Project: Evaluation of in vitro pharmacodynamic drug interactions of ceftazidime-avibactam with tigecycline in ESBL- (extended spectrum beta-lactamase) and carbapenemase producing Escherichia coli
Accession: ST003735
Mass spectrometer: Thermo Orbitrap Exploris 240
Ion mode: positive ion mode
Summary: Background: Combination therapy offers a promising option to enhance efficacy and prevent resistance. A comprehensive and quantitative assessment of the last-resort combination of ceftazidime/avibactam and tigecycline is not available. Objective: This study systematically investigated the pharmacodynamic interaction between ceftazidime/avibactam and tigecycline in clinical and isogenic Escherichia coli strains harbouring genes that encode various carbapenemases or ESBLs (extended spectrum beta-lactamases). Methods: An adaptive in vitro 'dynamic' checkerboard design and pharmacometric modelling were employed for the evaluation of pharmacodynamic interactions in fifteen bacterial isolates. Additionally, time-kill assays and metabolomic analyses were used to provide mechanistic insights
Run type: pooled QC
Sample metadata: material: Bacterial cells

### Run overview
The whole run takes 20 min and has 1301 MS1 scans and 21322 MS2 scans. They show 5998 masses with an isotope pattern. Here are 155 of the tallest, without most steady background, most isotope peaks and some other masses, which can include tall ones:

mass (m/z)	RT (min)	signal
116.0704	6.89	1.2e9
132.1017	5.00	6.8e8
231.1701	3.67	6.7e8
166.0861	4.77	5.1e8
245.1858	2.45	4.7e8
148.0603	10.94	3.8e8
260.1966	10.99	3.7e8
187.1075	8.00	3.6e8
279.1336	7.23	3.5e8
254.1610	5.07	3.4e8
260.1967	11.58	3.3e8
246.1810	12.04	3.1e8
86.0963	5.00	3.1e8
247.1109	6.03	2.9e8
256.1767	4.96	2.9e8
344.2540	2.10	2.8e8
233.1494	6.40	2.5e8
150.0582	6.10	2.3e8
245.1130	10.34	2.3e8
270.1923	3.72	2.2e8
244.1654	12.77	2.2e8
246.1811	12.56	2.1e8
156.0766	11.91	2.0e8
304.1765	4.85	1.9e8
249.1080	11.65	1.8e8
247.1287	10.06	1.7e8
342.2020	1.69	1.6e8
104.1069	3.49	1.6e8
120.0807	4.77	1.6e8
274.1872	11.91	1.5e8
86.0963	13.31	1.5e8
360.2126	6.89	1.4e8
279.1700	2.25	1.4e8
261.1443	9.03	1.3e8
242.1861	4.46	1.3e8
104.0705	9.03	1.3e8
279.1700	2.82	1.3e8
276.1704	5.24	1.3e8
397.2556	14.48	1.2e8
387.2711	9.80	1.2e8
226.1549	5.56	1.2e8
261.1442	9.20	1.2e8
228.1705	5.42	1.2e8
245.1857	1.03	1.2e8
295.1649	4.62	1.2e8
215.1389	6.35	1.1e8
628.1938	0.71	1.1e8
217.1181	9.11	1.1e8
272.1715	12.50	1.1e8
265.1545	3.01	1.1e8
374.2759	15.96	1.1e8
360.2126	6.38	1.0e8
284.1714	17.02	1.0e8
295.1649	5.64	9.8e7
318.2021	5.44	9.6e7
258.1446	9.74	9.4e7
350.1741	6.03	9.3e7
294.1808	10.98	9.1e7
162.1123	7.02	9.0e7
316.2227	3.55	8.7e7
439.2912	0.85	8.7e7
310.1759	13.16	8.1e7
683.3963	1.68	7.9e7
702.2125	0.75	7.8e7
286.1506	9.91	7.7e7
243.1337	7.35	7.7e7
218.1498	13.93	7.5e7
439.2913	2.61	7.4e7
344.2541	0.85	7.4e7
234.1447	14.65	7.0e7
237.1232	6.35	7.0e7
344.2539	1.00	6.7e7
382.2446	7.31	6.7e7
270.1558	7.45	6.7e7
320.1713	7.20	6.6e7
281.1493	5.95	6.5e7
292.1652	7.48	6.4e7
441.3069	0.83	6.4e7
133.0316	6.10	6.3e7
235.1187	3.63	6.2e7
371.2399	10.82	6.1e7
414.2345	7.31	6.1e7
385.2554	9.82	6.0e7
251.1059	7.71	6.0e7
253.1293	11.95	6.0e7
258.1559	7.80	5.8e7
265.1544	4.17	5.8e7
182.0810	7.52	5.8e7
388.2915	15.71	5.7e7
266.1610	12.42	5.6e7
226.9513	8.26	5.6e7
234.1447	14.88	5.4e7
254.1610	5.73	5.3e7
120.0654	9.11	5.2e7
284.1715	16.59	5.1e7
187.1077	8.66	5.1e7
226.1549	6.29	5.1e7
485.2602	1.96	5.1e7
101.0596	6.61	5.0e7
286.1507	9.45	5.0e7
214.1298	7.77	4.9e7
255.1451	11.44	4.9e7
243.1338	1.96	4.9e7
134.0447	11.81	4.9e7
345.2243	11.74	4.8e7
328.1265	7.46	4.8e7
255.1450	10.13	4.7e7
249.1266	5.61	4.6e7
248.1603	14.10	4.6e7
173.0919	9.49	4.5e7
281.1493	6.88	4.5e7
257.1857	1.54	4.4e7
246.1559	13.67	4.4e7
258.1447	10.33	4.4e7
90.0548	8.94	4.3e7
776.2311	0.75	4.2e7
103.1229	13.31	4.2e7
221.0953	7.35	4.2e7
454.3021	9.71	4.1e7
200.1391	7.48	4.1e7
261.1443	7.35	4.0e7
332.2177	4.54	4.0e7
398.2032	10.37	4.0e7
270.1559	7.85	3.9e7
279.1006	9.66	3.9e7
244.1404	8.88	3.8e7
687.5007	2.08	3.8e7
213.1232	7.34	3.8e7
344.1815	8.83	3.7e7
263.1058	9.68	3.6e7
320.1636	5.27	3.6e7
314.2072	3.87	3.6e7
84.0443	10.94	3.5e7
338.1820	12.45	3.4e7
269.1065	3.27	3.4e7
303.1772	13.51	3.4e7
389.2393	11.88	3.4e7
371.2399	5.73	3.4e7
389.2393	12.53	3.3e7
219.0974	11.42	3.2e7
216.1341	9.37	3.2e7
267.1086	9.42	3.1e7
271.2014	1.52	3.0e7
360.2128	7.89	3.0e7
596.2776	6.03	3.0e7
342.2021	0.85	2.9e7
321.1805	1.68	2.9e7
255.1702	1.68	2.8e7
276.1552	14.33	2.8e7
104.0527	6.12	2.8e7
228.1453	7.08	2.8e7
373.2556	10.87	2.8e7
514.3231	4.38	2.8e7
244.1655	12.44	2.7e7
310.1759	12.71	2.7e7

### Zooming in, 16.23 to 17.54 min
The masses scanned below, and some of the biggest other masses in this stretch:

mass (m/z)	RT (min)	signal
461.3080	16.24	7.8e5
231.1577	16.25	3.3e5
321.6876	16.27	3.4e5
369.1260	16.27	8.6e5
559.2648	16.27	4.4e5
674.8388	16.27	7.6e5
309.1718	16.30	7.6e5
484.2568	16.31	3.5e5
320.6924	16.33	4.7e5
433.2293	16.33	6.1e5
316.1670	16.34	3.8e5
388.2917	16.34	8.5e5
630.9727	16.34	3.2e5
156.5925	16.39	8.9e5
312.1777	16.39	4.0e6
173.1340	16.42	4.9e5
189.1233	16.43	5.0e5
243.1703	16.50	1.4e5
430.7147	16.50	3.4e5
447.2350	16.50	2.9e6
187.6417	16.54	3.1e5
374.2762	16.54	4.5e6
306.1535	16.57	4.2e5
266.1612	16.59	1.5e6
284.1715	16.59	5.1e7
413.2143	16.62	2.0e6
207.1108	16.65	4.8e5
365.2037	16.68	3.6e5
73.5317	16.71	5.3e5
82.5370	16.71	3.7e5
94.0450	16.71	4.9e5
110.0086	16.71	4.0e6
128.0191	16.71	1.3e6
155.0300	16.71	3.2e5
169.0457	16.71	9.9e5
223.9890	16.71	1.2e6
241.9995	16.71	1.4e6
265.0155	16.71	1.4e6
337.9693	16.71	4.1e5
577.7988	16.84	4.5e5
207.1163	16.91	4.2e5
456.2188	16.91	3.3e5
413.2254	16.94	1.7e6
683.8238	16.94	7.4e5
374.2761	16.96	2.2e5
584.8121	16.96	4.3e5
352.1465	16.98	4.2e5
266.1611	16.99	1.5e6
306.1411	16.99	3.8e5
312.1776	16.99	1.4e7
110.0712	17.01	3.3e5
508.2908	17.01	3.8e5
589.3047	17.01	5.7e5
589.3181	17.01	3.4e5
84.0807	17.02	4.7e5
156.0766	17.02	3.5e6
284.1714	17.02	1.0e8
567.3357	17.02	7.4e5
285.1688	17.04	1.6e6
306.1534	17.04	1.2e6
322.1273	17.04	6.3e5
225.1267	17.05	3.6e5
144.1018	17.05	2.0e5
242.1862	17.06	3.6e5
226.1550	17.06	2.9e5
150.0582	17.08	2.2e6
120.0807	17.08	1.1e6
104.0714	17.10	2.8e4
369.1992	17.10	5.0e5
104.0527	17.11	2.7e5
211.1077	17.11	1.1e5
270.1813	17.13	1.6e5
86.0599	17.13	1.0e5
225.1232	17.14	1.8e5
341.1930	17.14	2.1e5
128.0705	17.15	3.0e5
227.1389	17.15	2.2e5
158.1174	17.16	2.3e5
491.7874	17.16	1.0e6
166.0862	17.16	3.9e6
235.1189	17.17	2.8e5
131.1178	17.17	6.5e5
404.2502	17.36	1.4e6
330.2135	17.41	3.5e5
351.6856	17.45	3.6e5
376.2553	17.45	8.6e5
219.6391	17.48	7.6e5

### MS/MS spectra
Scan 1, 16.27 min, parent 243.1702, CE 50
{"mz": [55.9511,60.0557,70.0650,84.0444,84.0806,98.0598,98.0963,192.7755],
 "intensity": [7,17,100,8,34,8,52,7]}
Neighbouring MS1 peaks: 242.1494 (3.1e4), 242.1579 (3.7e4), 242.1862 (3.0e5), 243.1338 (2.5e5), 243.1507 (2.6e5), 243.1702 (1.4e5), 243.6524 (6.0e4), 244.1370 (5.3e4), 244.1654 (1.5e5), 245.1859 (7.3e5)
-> The ion is C12H23N2O3+. Estimated probability 0.96.
Assigned peaks:
- 70.0650 C4H8N+ loss of C8H15NO3
- 84.0444 C4H6NO+ loss of C8H17NO2
- 84.0806 C5H10N+ loss of C7H13NO3
- 98.0598 C5H8NO+ loss of C7H15NO2
- 98.0963 C6H12N+ loss of C6H11NO3

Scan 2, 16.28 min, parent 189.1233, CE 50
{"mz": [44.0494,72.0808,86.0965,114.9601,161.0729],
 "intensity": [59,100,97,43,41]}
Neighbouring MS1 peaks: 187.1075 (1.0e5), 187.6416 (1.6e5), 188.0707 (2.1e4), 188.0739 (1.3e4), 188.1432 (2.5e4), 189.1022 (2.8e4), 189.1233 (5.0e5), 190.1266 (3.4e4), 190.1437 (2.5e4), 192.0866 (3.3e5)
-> The ion is C8H17N2O3+. Estimated probability 0.99. Class: Carboxylic acids and derivatives. May be an in-source fragment.
Assigned peaks:
- 44.0494 C2H6N+ loss of C6H11NO3
- 72.0808 C4H10N+ loss of C4H7NO3
- 86.0965 C5H12N+ loss of C3H5NO3

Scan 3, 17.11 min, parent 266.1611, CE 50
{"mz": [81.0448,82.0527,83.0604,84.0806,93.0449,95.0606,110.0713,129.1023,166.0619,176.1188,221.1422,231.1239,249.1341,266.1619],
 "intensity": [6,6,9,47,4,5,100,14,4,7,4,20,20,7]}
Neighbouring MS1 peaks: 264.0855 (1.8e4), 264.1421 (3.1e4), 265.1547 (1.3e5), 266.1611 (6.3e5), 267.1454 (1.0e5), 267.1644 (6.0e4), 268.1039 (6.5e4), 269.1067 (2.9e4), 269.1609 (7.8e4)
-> The ion is C12H20N5O2+. Estimated probability 0.95. Class: Carboxylic acids and derivatives.
Assigned peaks:
- 81.0448 C4H5N2+ loss of C8H15N3O2
- 83.0604 C4H7N2+ loss of C8H13N3O2
- 84.0806 C5H10N+ loss of C7H10N4O2
- 93.0449 C5H5N2+ loss of C7H15N3O2
- 95.0606 C5H7N2+ loss of C7H13N3O2
- 110.0713 C5H8N3+ loss of C7H12N2O2
- 129.1023 C6H13N2O+ loss of C6H7N3O
- 176.1188 C10H14N3+ loss of C2H6N2O2
- 231.1239 C12H15N4O+ loss of H2O + NH3
- 249.1341 C12H17N4O2+ loss of NH3
- 266.1619 C12H20N5O2+ (precursor)

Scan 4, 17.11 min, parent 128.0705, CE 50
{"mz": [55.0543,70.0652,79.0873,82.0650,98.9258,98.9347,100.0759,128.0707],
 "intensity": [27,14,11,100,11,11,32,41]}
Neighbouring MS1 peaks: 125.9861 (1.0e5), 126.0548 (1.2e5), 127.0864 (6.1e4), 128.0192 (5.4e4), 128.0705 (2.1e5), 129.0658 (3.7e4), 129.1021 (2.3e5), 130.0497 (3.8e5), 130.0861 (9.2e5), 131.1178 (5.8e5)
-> The ion is C6H10NO2+. Estimated probability 1.00.
Assigned peaks:
- 55.0543 C4H7+ loss of C2H3NO2
- 70.0652 C4H8N+ loss of C2H2O2
- 82.0650 C5H8N+ loss of CH2O2
- 100.0759 C5H10NO+ loss of CO
- 128.0707 C6H10NO2+ (precursor)

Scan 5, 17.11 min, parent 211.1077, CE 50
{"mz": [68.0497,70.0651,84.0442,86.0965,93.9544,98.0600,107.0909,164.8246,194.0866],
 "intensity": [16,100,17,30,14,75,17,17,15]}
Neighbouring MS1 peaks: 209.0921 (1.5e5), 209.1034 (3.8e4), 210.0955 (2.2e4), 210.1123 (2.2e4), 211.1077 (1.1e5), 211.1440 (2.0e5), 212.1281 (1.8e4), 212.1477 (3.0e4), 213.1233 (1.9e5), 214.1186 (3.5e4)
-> The ion is C10H15N2O3+. Estimated probability 0.99.
Assigned peaks:
- 68.0497 C4H6N+ loss of C6H9NO3
- 70.0651 C4H8N+ loss of C6H7NO3
- 84.0442 C4H6NO+ loss of C6H9NO2
- 86.0965 C5H12N+ loss of C5H3NO3
- 98.0600 C5H8NO+ loss of C5H7NO2

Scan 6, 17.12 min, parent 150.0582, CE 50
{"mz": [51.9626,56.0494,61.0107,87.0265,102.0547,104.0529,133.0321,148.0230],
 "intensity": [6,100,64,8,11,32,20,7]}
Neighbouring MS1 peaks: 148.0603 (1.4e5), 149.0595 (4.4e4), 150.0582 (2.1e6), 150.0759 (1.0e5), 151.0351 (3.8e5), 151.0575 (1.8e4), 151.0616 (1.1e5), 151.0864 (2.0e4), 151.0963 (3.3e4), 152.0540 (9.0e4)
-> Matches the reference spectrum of Methionine. Formula C5H11NO2S, ion [M+H]+, structure CSCCC(N)C(=O)O. (Organic acids and derivatives / Carboxylic acids and derivatives).
Assigned peaks:
- 56.0494 C3H6N+ loss of C2H6O2S
- 61.0107 C2H5S+ loss of C3H7NO2
- 102.0547 C4H8NO2+ loss of CH4S
- 104.0529 C4H10NS+ loss of CH2O2
- 133.0321 C5H9O2S+ loss of NH3

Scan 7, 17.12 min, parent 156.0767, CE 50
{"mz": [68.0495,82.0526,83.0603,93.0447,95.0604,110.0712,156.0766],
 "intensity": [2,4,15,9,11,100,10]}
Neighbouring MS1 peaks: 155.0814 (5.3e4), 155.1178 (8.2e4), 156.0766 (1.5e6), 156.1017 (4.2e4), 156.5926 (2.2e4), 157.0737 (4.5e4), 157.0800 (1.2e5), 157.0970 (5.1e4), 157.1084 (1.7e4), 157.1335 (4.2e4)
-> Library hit: histidine; C6H9N3O2; [M+H]+; NC(Cc1cnc[nH]1)C(=O)O. Belongs to Organic acids and derivatives > Carboxylic acids and derivatives.
Assigned peaks:
- 68.0495 C4H6N+ loss of C2H4N2O2
- 83.0603 C4H7N2+ from *Cc1cnc[nH]1
- 93.0447 C5H5N2+ loss of CH5NO2
- 95.0604 C5H7N2+ loss of CH3NO2
- 110.0712 C5H8N3+ histidine immonium
- 156.0766 C6H10N3O2+ (precursor)

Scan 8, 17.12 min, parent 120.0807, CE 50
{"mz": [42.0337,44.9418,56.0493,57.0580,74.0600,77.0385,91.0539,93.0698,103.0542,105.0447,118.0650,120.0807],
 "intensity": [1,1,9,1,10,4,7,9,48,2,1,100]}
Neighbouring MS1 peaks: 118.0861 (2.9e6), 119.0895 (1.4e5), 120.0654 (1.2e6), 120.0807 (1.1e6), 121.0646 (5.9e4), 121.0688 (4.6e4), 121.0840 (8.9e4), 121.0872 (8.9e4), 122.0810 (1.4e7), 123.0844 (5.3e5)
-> The ion is C8H10N+. May be an in-source fragment. Estimated probability 1.00.
Assigned peaks:
- 56.0493 C3H6N+ loss of C5H4
- 77.0385 C6H5+ loss of C2H5N
- 91.0539 C7H7+ loss of CH3N
- 93.0698 C7H9+ loss of HCN
- 103.0542 C8H7+ loss of NH3
- 120.0807 C8H10N+ (precursor)

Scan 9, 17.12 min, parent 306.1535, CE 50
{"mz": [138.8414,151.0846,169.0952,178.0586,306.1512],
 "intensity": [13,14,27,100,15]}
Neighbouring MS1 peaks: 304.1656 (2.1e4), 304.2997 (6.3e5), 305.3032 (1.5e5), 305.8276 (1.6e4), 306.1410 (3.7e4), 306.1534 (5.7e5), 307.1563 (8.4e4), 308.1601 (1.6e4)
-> C12H21N5NaO3+; most likely C12H21N5O3 as [M+Na]+. No structure assigned. Estimated probability 0.93. Class: Carboxylic acids and derivatives. This ion alone may not settle the call.
Assigned peaks:
- 151.0846 C6H12N2NaO+ loss of C6H9N3O2
- 169.0952 C6H14N2NaO2+ loss of C6H7N3O
- 178.0586 C6H9N3NaO2+ loss of C6H12N2O
- 306.1512 C12H21N5NaO3+ (precursor)

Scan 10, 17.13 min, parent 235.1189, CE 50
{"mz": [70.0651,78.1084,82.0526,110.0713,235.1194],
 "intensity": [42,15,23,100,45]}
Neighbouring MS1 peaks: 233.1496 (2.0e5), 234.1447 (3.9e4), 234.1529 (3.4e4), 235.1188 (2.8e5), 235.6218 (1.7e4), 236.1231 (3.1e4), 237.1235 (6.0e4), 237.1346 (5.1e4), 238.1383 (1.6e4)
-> [M+H]+ of C11H14N4O2: Cyclo(his-pro), O=C1C(Cc2cnc[nH]2)N=C(O)C2CCCN12. Estimated probability 0.96. Class: Carboxylic acids and derivatives.
Ranked candidates for C11H14N4O2 [M+H]+:
- Cyclo(his-pro), O=C1C(Cc2cnc[nH]2)N=C(O)C2CCCN12, p=96%
- not listed, p=4%
Assigned peaks:
- 70.0651 C4H8N+ pyrrolinium (proline/pyrrolidine immonium)
- 110.0713 C5H8N3+ histidine immonium
- 235.1194 C11H15N4O2+ (precursor)

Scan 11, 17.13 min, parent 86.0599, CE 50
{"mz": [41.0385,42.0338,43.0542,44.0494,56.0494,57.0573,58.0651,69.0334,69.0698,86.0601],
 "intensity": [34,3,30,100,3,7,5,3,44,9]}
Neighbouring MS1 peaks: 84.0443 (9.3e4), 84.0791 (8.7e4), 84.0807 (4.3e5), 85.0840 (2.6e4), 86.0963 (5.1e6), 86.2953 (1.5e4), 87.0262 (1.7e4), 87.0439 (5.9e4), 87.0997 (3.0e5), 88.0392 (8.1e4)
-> C4H8NO+; most likely C4H7NO as [M+H]+. No structure assigned. Estimated probability 0.90.
Ranked candidates for C4H7NO [M+H]+:
- pyrrolidin-3-one, O=C1CCNC1, p=10%
- 2-methylazetidin-3-one, CC1NCC1=O, p=3%
- not listed, p=87%
Assigned peaks:
- 41.0385 C3H5+ loss of CH3NO
- 43.0542 C3H7+ loss of HNCO
- 44.0494 C2H6N+ loss of C2H2O
- 58.0651 C3H8N+ loss of CO
- 86.0601 C4H8NO+ (precursor)

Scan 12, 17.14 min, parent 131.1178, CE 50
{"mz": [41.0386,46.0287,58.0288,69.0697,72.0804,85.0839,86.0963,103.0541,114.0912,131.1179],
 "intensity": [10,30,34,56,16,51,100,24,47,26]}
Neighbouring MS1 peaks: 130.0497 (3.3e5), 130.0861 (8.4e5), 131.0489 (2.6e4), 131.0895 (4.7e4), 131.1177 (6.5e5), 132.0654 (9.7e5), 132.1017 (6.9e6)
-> C6H15N2O+; most likely C6H14N2O as [M+H]+. No structure assigned. Estimated probability 0.97. Class: Carboxylic acids and derivatives.
Ranked candidates for C6H14N2O [M+H]+:
- N-(5-aminopentyl)formamide, NCCCCCNC=O, p=45%
- not listed, p=55%
Assigned peaks:
- 41.0386 C3H5+ loss of C3H10N2O
- 46.0287 CH4NO+ loss of C5H11N
- 58.0288 C2H4NO+ loss of C4H11N
- 69.0697 C5H9+ loss of CH6N2O
- 72.0804 C4H10N+ loss of C2H5NO
- 86.0963 C5H12N+ loss of CH3NO
- 114.0912 C6H12NO+ loss of NH3
- 131.1179 C6H15N2O+ (precursor)

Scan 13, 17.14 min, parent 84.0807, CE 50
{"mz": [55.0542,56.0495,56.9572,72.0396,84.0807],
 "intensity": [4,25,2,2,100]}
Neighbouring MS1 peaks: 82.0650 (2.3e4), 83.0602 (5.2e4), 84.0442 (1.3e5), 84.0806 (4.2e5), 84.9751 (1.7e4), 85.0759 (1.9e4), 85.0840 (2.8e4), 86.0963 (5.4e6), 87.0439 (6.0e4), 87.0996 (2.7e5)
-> C5H10N+; most likely C5H9N as [M+H]+. No structure assigned. Estimated probability 0.83.
Ranked candidates for C5H9N [M+H]+:
- Pentanenitrile, CCCCC#N, p=22%
- 2-Methylbutyronitrile, CCC(C)C#N, p=11%
- 2-methyl-1-azabicyclo[1.1.1]pentane, CC1C2CN1C2, p=7%
- not listed, p=60%
Assigned peaks:
- 55.0542 C4H7+ loss of CH3N
- 56.0495 C3H6N+ loss of C2H4
- 84.0807 C5H10N+ (precursor)

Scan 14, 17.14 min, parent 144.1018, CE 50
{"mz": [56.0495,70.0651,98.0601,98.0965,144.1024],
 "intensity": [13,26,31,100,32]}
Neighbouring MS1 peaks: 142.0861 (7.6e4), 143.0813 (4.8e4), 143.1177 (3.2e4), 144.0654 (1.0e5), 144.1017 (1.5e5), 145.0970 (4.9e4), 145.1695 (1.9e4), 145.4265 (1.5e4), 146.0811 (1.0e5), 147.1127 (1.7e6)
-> The ion is C7H14NO2+. Estimated probability 1.00. Class: Carboxylic acids and derivatives.
Assigned peaks:
- 56.0495 C3H6N+ loss of C4H8O2
- 70.0651 C4H8N+ loss of C3H6O2
- 98.0601 C5H8NO+ loss of C2H6O
- 98.0965 C6H12N+ loss of CH2O2
- 144.1024 C7H14NO2+ (precursor)

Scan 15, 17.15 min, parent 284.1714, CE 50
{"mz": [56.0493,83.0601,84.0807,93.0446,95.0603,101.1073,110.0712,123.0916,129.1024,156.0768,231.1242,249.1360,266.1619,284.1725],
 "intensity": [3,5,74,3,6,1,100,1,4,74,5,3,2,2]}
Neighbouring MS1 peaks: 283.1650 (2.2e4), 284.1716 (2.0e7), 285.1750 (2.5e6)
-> Comes out with scan 9, and the two masses fit one molecule, C12H21N5O3, as [M+Na]+ there and [M+H]+ here. [M+H]+ of C12H21N5O3; a weak lead is Histidinyl-Lysine, NCCCCC(NC(=O)C(N)Cc1c[nH]cn1)C(=O)O or something close to it. Estimated probability 0.51. Class: Carboxylic acids and derivatives.
Ranked candidates for C12H21N5O3 [M+H]+:
- Histidinyl-Lysine, NCCCCC(NC(=O)C(N)Cc1c[nH]cn1)C(=O)O, p=33%
- lysylhistidine, NCCCCC(N)C(=O)NC(Cc1cnc[nH]1)C(=O)O, p=14%
- not listed, p=53%
Assigned peaks:
- 83.0601 C4H7N2+
- 84.0807 C5H10N+
- 95.0603 C5H7N2+ loss of C7H15N3O3
- 110.0712 C5H8N3+ loss of C7H14N2O3
- 156.0768 C6H10N3O2+ loss of C6H12N2O
- 231.1242 C12H15N4O+ loss of 2 H2O + NH3
- 284.1725 C12H22N5O3+ (precursor)

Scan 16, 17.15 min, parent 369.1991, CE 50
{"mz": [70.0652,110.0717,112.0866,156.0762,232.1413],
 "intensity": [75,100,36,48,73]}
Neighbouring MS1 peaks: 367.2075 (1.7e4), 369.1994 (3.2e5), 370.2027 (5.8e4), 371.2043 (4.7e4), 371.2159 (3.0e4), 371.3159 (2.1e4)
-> C14H25N8O4+; most likely C14H24N8O4 as [M+H]+. No structure assigned. Estimated probability 0.87.
Ranked candidates for C14H24N8O4 [M+H]+:
- NCC(=O)NC(CCCN=C(N)N)C(=O)NC(Cc1cnc[nH]1)C(=O)O, p=6%
- NC(N)=NCCCC(N)C(=O)NCC(=O)NC(Cc1cnc[nH]1)C(=O)O, p=4%
- not listed, p=90%
Assigned peaks:
- 70.0652 C4H8N+
- 110.0717 C5H8N3+
- 112.0866 C5H10N3+
- 156.0762 C6H10N3O2+

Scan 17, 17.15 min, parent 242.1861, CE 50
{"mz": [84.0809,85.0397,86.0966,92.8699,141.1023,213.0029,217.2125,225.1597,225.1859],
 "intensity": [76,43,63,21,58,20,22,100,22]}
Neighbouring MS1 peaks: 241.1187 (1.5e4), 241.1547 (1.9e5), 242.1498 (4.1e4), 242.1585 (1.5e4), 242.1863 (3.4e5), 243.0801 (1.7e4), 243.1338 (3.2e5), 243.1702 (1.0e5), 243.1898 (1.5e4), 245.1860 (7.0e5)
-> C12H24N3O2+; most likely C12H23N3O2 as [M+H]+. No structure assigned. Estimated probability 0.76.
Assigned peaks:
- 84.0809 C5H10N+ loss of C7H14N2O2
- 85.0397 C3H5N2O+ loss of C9H19NO
- 86.0966 C5H12N+ loss of C7H12N2O2
- 141.1023 C7H13N2O+ loss of C5H11NO
- 225.1597 C12H21N2O2+ loss of NH3

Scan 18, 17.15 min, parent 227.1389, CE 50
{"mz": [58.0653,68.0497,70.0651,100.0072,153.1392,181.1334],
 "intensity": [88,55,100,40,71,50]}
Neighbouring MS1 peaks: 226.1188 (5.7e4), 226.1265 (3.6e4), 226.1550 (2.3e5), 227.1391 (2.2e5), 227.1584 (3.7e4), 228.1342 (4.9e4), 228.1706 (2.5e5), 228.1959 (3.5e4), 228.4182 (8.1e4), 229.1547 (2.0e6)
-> C11H19N2O3+; most likely C11H18N2O3 as [M+H]+. No structure assigned. Estimated probability 0.92. Class: Carboxylic acids and derivatives.
Ranked candidates for C11H18N2O3 [M+H]+:
- Staphyloamide A, CCC(C)C1NC(=O)C2(O)CCCN2C1=O, p=6%
- cyclo(2-Hydroxy-Pro-Leu), CC(C)CC1NC(=O)C2(O)CCCN2C1=O, p=5%
- CCC(C)C1NC(=O)C2CCC(O)N2C1=O, p=4%
- not listed, p=85%
Assigned peaks:
- 58.0653 C3H8N+ loss of C8H11NO3
- 68.0497 C4H6N+ loss of C7H13NO3
- 70.0651 C4H8N+ loss of C7H11NO3
- 153.1392 C9H17N2+ loss of C2H2O3
- 181.1334 C10H17N2O+ loss of CH2O2

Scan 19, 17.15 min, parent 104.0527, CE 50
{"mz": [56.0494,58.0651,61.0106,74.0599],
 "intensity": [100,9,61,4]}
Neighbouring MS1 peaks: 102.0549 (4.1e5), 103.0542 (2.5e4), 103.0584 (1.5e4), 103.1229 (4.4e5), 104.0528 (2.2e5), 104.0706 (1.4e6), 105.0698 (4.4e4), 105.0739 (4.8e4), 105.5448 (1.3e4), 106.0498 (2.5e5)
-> The ion is C4H10NS+. May be an in-source fragment. Estimated probability 1.00.
Assigned peaks:
- 56.0494 C3H6N+ loss of CH4S
- 58.0651 C3H8N+ loss of CH2S
- 61.0106 C2H5S+ loss of C2H5N

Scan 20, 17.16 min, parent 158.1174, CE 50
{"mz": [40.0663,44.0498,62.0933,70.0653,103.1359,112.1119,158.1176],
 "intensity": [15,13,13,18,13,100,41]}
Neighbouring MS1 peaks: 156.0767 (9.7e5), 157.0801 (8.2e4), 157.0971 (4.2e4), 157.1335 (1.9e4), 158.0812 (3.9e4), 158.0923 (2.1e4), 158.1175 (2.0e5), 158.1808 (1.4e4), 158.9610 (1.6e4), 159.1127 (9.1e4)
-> C8H16NO2+; most likely C8H15NO2 as [M+H]+. No structure assigned. Estimated probability 0.81. Class: Carboxylic acids and derivatives.
Ranked candidates for C8H15NO2 [M+H]+:
- azocane-2-carboxylic acid, O=C(O)C1CCCCCCN1, p=17%
- not listed, p=83%
Assigned peaks:
- 44.0498 C2H6N+ loss of C6H10O2
- 70.0653 C4H8N+ loss of C4H8O2
- 112.1119 C7H14N+ loss of CH2O2
- 158.1176 C8H16NO2+ (precursor)

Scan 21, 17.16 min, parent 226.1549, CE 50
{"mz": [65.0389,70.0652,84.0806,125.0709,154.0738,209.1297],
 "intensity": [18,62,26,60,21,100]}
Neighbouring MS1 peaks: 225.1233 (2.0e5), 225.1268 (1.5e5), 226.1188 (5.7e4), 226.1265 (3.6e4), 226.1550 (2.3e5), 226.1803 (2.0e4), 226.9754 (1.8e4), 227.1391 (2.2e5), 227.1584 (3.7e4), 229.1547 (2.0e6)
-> C11H20N3O2+; most likely C11H19N3O2 as [M+H]+. No structure assigned. Estimated probability 0.82. Class: Carboxylic acids and derivatives.
Assigned peaks:
- 65.0389 C5H5+ loss of C6H15N3O2
- 70.0652 C4H8N+ loss of C7H12N2O2
- 84.0806 C5H10N+ loss of C6H10N2O2
- 125.0709 C6H9N2O+ loss of C5H11NO
- 154.0738 C7H10N2O2+•

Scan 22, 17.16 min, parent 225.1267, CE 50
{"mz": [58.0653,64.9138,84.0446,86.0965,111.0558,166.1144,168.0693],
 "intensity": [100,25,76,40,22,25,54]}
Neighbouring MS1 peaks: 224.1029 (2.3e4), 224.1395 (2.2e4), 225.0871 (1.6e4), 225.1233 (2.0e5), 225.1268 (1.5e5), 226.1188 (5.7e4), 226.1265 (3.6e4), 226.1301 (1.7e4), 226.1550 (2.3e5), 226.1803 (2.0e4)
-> The ion is C8H21N2O3S+. Estimated probability 1.00. Class: Organic sulfonic acids and derivatives.
Assigned peaks:
- 58.0653 C3H8N+ loss of C5H13NO3S
- 84.0446 C4H6NO+
- 86.0965 C5H12N+ loss of C3H9NO3S
- 111.0558 C5H7N2O+
- 168.0693 C5H14NO3S+ loss of C3H7N

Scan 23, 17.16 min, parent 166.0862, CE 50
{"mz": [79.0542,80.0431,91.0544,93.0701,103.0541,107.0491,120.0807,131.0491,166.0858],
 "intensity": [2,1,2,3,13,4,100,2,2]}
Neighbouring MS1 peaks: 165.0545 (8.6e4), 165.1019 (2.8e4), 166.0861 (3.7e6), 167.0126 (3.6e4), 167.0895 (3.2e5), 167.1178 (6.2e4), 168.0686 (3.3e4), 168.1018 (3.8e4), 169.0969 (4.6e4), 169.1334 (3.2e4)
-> Phenylalanine, C9H11NO2, [M+H]+, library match (level 2). SMILES NC(Cc1ccccc1)C(=O)O. Class: Organic acids and derivatives / Carboxylic acids and derivatives.
Assigned peaks:
- 79.0542 C6H7+ loss of C3H5NO2
- 91.0544 C7H7+ loss of C2H5NO2
- 93.0701 C7H9+ loss of C2H3NO2
- 103.0541 C8H7+ loss of CH5NO2
- 107.0491 C7H7O+ loss of C2H5NO
- 120.0807 C8H10N+ loss of CH2O2
- 131.0491 C9H7O+ loss of H2O + NH3
- 166.0858 C9H12NO2+ (precursor)

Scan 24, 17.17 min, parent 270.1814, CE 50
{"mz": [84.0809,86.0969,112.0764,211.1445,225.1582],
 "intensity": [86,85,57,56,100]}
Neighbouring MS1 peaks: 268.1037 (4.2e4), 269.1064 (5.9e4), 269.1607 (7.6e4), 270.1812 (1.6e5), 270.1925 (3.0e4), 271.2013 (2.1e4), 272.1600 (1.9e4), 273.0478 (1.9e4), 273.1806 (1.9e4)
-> Ion formula probably C13H24N3O3+. Estimated probability 0.58.
Assigned peaks:
- 84.0809 C5H10N+ loss of C8H14N2O3
- 86.0969 C5H12N+ loss of C8H12N2O3
- 112.0764 C6H10NO+ loss of C7H14N2O2
- 211.1445 C11H19N2O2+ loss of C2H5NO

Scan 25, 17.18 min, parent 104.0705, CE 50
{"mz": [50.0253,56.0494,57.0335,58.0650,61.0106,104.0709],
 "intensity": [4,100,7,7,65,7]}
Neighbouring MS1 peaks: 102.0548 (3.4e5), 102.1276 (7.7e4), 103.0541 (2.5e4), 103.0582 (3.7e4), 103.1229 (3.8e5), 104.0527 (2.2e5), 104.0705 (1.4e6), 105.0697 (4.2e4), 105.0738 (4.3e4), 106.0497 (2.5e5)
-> C4H10NO2+; most likely C4H9NO2 as [M+H]+. No structure assigned. Estimated probability 0.86.
Ranked candidates for C4H9NO2 [M+H]+:
- (3-aminooxetan-3-yl)methanol, NC1(CO)COC1, p=11%
- not listed, p=89%
Assigned peaks:
- 56.0494 C3H6N+ loss of CH4O2
- 57.0335 C3H5O+ loss of CH5NO
- 58.0650 C3H8N+ loss of CH2O2
- 104.0709 C4H10NO2+ (precursor)

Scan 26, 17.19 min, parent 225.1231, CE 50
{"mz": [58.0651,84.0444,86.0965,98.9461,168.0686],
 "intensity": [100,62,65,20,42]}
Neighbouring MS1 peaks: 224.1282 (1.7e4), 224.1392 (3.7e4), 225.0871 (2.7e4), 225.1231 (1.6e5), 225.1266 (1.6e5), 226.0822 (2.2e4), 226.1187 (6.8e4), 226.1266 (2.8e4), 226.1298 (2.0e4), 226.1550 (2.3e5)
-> The ion is C11H17N2O3+. A better scan would help confirm this. Estimated probability 0.91. The spectrum may be mixed.
Assigned peaks:
- 58.0651 C3H8N+ loss of C8H9NO3
- 84.0444 C4H6NO+ loss of C7H11NO2
- 86.0965 C5H12N+ loss of C6H5NO3

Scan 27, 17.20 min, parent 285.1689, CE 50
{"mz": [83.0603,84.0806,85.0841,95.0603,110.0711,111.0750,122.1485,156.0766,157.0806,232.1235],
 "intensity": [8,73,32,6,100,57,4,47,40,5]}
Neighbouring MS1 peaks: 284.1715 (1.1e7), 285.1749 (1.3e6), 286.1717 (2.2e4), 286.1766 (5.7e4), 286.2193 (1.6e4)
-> Small ions: 110.0711 C5H8N3+, 95.0603 C5H7N2+, 84.0806 C5H10N+, 83.0603 C4H7N2+. Often a marker: 110.0711 (histidine immonium), 84.0806 (lysine or pipecolate immonium); isomers are possible. Formula: undetermined. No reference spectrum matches. The spectrum may be mixed.

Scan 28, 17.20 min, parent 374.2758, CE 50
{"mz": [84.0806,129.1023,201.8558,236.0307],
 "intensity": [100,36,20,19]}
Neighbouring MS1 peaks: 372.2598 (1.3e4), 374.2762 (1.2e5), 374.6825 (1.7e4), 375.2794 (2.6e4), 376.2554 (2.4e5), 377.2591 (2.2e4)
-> C17H36N5O4+; most likely C17H35N5O4 as [M+H]+. No structure assigned. A better scan would help confirm this. Estimated probability 0.81.
Ranked candidates for C17H35N5O4 [M+H]+:
- Lys-Lys-Val, CC(C)C(NC(=O)C(CCCCN)NC(=O)C(N)CCCCN)C(=O)O, p=17%
- lysylvalyllysine, CC(C)C(NC(=O)C(N)CCCCN)C(=O)NC(CCCCN)C(=O)O, p=7%
- not listed, p=76%
Assigned peaks:
- 84.0806 C5H10N+
- 129.1023 C6H13N2O+

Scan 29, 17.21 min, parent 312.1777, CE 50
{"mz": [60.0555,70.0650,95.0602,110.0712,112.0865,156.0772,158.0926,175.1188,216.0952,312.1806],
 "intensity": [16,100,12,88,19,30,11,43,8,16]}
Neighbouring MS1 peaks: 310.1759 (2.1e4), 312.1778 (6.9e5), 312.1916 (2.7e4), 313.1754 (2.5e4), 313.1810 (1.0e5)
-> [M+H]+ of C12H21N7O3; a weak lead is arginylhistidine, N=C(N)NCCCC(N)C(=O)NC(Cc1cnc[nH]1)C(=O)O or something close to it. Estimated probability 0.51. Class: Carboxylic acids and derivatives.
Ranked candidates for C12H21N7O3 [M+H]+:
- arginylhistidine, N=C(N)NCCCC(N)C(=O)NC(Cc1cnc[nH]1)C(=O)O, p=32%
- histidylarginine, NC(N)=NCCCC(NC(=O)C(N)Cc1cnc[nH]1)C(=O)O, p=5%
- not listed, p=63%
Assigned peaks:
- 70.0650 C4H8N+
- 95.0602 C5H7N2+
- 110.0712 C5H8N3+
- 112.0865 C5H10N3+
- 156.0772 C6H10N3O2+ loss of C6H12N4O
- 158.0926 C6H12N3O2+ loss of C6H10N4O
- 175.1188 C6H15N4O2+ loss of C6H7N3O
- 312.1806 C12H22N7O3+ (precursor)

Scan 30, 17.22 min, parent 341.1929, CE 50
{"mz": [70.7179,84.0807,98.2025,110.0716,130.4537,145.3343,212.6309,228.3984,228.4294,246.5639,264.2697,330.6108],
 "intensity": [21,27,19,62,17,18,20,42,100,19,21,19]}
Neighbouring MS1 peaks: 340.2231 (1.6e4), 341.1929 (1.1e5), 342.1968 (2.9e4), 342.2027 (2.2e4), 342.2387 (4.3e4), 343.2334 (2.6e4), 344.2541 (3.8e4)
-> Ion formula probably C14H25N6O4+. Much of the strong signal is not assigned to this ion.

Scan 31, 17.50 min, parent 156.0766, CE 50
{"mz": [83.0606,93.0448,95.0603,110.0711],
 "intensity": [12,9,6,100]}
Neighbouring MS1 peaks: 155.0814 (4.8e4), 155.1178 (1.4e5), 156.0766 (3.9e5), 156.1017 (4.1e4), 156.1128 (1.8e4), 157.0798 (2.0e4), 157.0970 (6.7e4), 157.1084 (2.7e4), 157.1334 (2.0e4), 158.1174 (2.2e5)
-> The ion is C6H10N3O2+. Estimated probability 1.00. Class: Carboxylic acids and derivatives. May be an in-source fragment.
Assigned peaks:
- 83.0606 C4H7N2+ loss of C2H3NO2
- 93.0448 C5H5N2+ loss of CH5NO2
- 95.0603 C5H7N2+ loss of CH3NO2
- 110.0711 C5H8N3+ loss of CH2O2

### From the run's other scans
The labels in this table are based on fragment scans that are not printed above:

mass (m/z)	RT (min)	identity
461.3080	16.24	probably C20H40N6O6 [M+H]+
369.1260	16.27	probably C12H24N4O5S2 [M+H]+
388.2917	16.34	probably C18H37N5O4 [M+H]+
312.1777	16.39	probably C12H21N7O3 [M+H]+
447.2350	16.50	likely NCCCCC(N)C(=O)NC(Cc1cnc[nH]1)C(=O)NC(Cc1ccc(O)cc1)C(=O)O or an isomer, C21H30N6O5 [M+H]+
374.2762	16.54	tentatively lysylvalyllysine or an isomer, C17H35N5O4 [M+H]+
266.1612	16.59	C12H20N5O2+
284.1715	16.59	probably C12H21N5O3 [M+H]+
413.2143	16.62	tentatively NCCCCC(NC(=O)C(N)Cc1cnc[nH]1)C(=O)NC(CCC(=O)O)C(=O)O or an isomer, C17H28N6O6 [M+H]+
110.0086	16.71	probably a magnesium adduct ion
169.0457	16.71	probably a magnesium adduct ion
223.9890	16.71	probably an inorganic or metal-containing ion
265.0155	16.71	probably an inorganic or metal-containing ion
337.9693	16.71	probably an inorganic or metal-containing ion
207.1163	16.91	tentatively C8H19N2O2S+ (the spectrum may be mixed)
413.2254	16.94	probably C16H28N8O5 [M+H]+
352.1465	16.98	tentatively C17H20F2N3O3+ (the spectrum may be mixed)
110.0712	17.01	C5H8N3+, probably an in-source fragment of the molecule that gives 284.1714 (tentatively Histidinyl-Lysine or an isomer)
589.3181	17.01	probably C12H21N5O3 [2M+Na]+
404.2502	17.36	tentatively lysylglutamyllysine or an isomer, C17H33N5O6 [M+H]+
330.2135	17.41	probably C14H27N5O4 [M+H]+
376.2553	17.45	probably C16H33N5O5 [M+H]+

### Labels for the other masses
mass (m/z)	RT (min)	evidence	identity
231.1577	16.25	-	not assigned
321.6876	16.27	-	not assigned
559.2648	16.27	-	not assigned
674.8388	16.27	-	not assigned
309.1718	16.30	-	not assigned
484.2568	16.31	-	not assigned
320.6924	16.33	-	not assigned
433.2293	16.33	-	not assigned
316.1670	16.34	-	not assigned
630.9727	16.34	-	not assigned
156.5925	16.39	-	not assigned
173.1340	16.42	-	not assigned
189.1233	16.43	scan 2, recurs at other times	C8H17N2O3+ (perhaps background, or a peak's tail)
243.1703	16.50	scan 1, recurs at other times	C12H23N2O3+ (perhaps background, or a peak's tail)
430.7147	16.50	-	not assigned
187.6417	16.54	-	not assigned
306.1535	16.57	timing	probably [M+Na]+ of the molecule that gives 284.1715 (C12H21N5O3)
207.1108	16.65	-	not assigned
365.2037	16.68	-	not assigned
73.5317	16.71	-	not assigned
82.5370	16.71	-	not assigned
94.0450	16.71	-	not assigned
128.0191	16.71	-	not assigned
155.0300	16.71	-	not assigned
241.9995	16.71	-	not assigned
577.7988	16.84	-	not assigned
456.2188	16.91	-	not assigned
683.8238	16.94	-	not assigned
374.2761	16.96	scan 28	probably C17H35N5O4 [M+H]+
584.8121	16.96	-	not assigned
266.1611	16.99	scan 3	C12H20N5O2+
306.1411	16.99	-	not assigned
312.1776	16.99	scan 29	tentatively arginylhistidine or an isomer, C12H21N7O3 [M+H]+
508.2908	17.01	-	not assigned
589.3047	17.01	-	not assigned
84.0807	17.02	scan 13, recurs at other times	probably C5H9N [M+H]+ (perhaps background, or a peak's tail)
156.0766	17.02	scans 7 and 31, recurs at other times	putatively histidine, C6H9N3O2 [M+H]+ (perhaps background, or a peak's tail)
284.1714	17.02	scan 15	tentatively Histidinyl-Lysine or an isomer, C12H21N5O3 [M+H]+
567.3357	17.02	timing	probably [2M+H]+ of the molecule that gives 589.3181 (C12H21N5O3)
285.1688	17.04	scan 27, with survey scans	probably an isotope peak of 284.1714
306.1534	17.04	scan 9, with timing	probably [M+Na]+ of the molecule that gives 284.1714 (tentatively Histidinyl-Lysine or an isomer)
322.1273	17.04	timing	probably [M+K]+ of the molecule that gives 284.1714 (tentatively Histidinyl-Lysine or an isomer)
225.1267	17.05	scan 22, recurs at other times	C8H21N2O3S+ (perhaps background, or a peak's tail)
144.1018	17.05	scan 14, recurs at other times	C7H14NO2+ (perhaps background, or a peak's tail)
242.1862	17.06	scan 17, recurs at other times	probably C12H23N3O2 [M+H]+ (perhaps background, or a peak's tail)
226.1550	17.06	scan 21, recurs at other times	probably C11H19N3O2 [M+H]+ (perhaps background, or a peak's tail)
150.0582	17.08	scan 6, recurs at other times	putatively Methionine, C5H11NO2S [M+H]+ (perhaps background, or a peak's tail)
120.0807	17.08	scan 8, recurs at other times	C8H10N+ (perhaps background, or a peak's tail)
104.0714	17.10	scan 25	probably C4H9NO2 [M+H]+
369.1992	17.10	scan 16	probably C14H24N8O4 [M+H]+
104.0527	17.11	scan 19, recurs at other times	C4H10NS+ (perhaps background, or a peak's tail)
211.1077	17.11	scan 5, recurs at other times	C10H15N2O3+ (perhaps background, or a peak's tail)
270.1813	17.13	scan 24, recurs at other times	tentatively C13H24N3O3+ (perhaps background, or a peak's tail)
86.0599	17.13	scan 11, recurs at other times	probably C4H7NO [M+H]+ (perhaps background, or a peak's tail)
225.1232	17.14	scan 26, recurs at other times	probably C11H17N2O3+ (the spectrum may be mixed) (perhaps background, or a peak's tail)
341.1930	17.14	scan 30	tentatively C14H25N6O4+ (the spectrum may be mixed)
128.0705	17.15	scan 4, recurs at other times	C6H10NO2+ (perhaps background, or a peak's tail)
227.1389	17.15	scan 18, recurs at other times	probably C11H18N2O3 [M+H]+ (perhaps background, or a peak's tail)
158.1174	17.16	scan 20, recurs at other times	probably C8H15NO2 [M+H]+ (perhaps background, or a peak's tail)
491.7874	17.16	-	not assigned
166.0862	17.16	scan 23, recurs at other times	putatively Phenylalanine, C9H11NO2 [M+H]+ (perhaps background, or a peak's tail)
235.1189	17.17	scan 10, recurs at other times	Cyclo(his-pro), C11H14N4O2 [M+H]+ (perhaps background, or a peak's tail)
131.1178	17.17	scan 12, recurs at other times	probably C6H14N2O [M+H]+ (perhaps background, or a peak's tail)
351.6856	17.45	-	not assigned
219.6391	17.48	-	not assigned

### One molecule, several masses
- At 16.59 min, 2 masses probably come from one molecule, C12H21N5O3: 284.1715 [M+H]+ and 306.1535 [M+Na]+.
- At 17.01 min, 2 masses probably come from one molecule, C12H21N5O3: 589.3181 [2M+Na]+ and 567.3357 [2M+H]+.
- At 17.02 min, 4 masses probably come from one molecule, tentatively Histidinyl-Lysine or an isomer (C12H21N5O3): 284.1714 [M+H]+, 306.1534 [M+Na]+, 322.1273 [M+K]+ and 110.0712 fragment.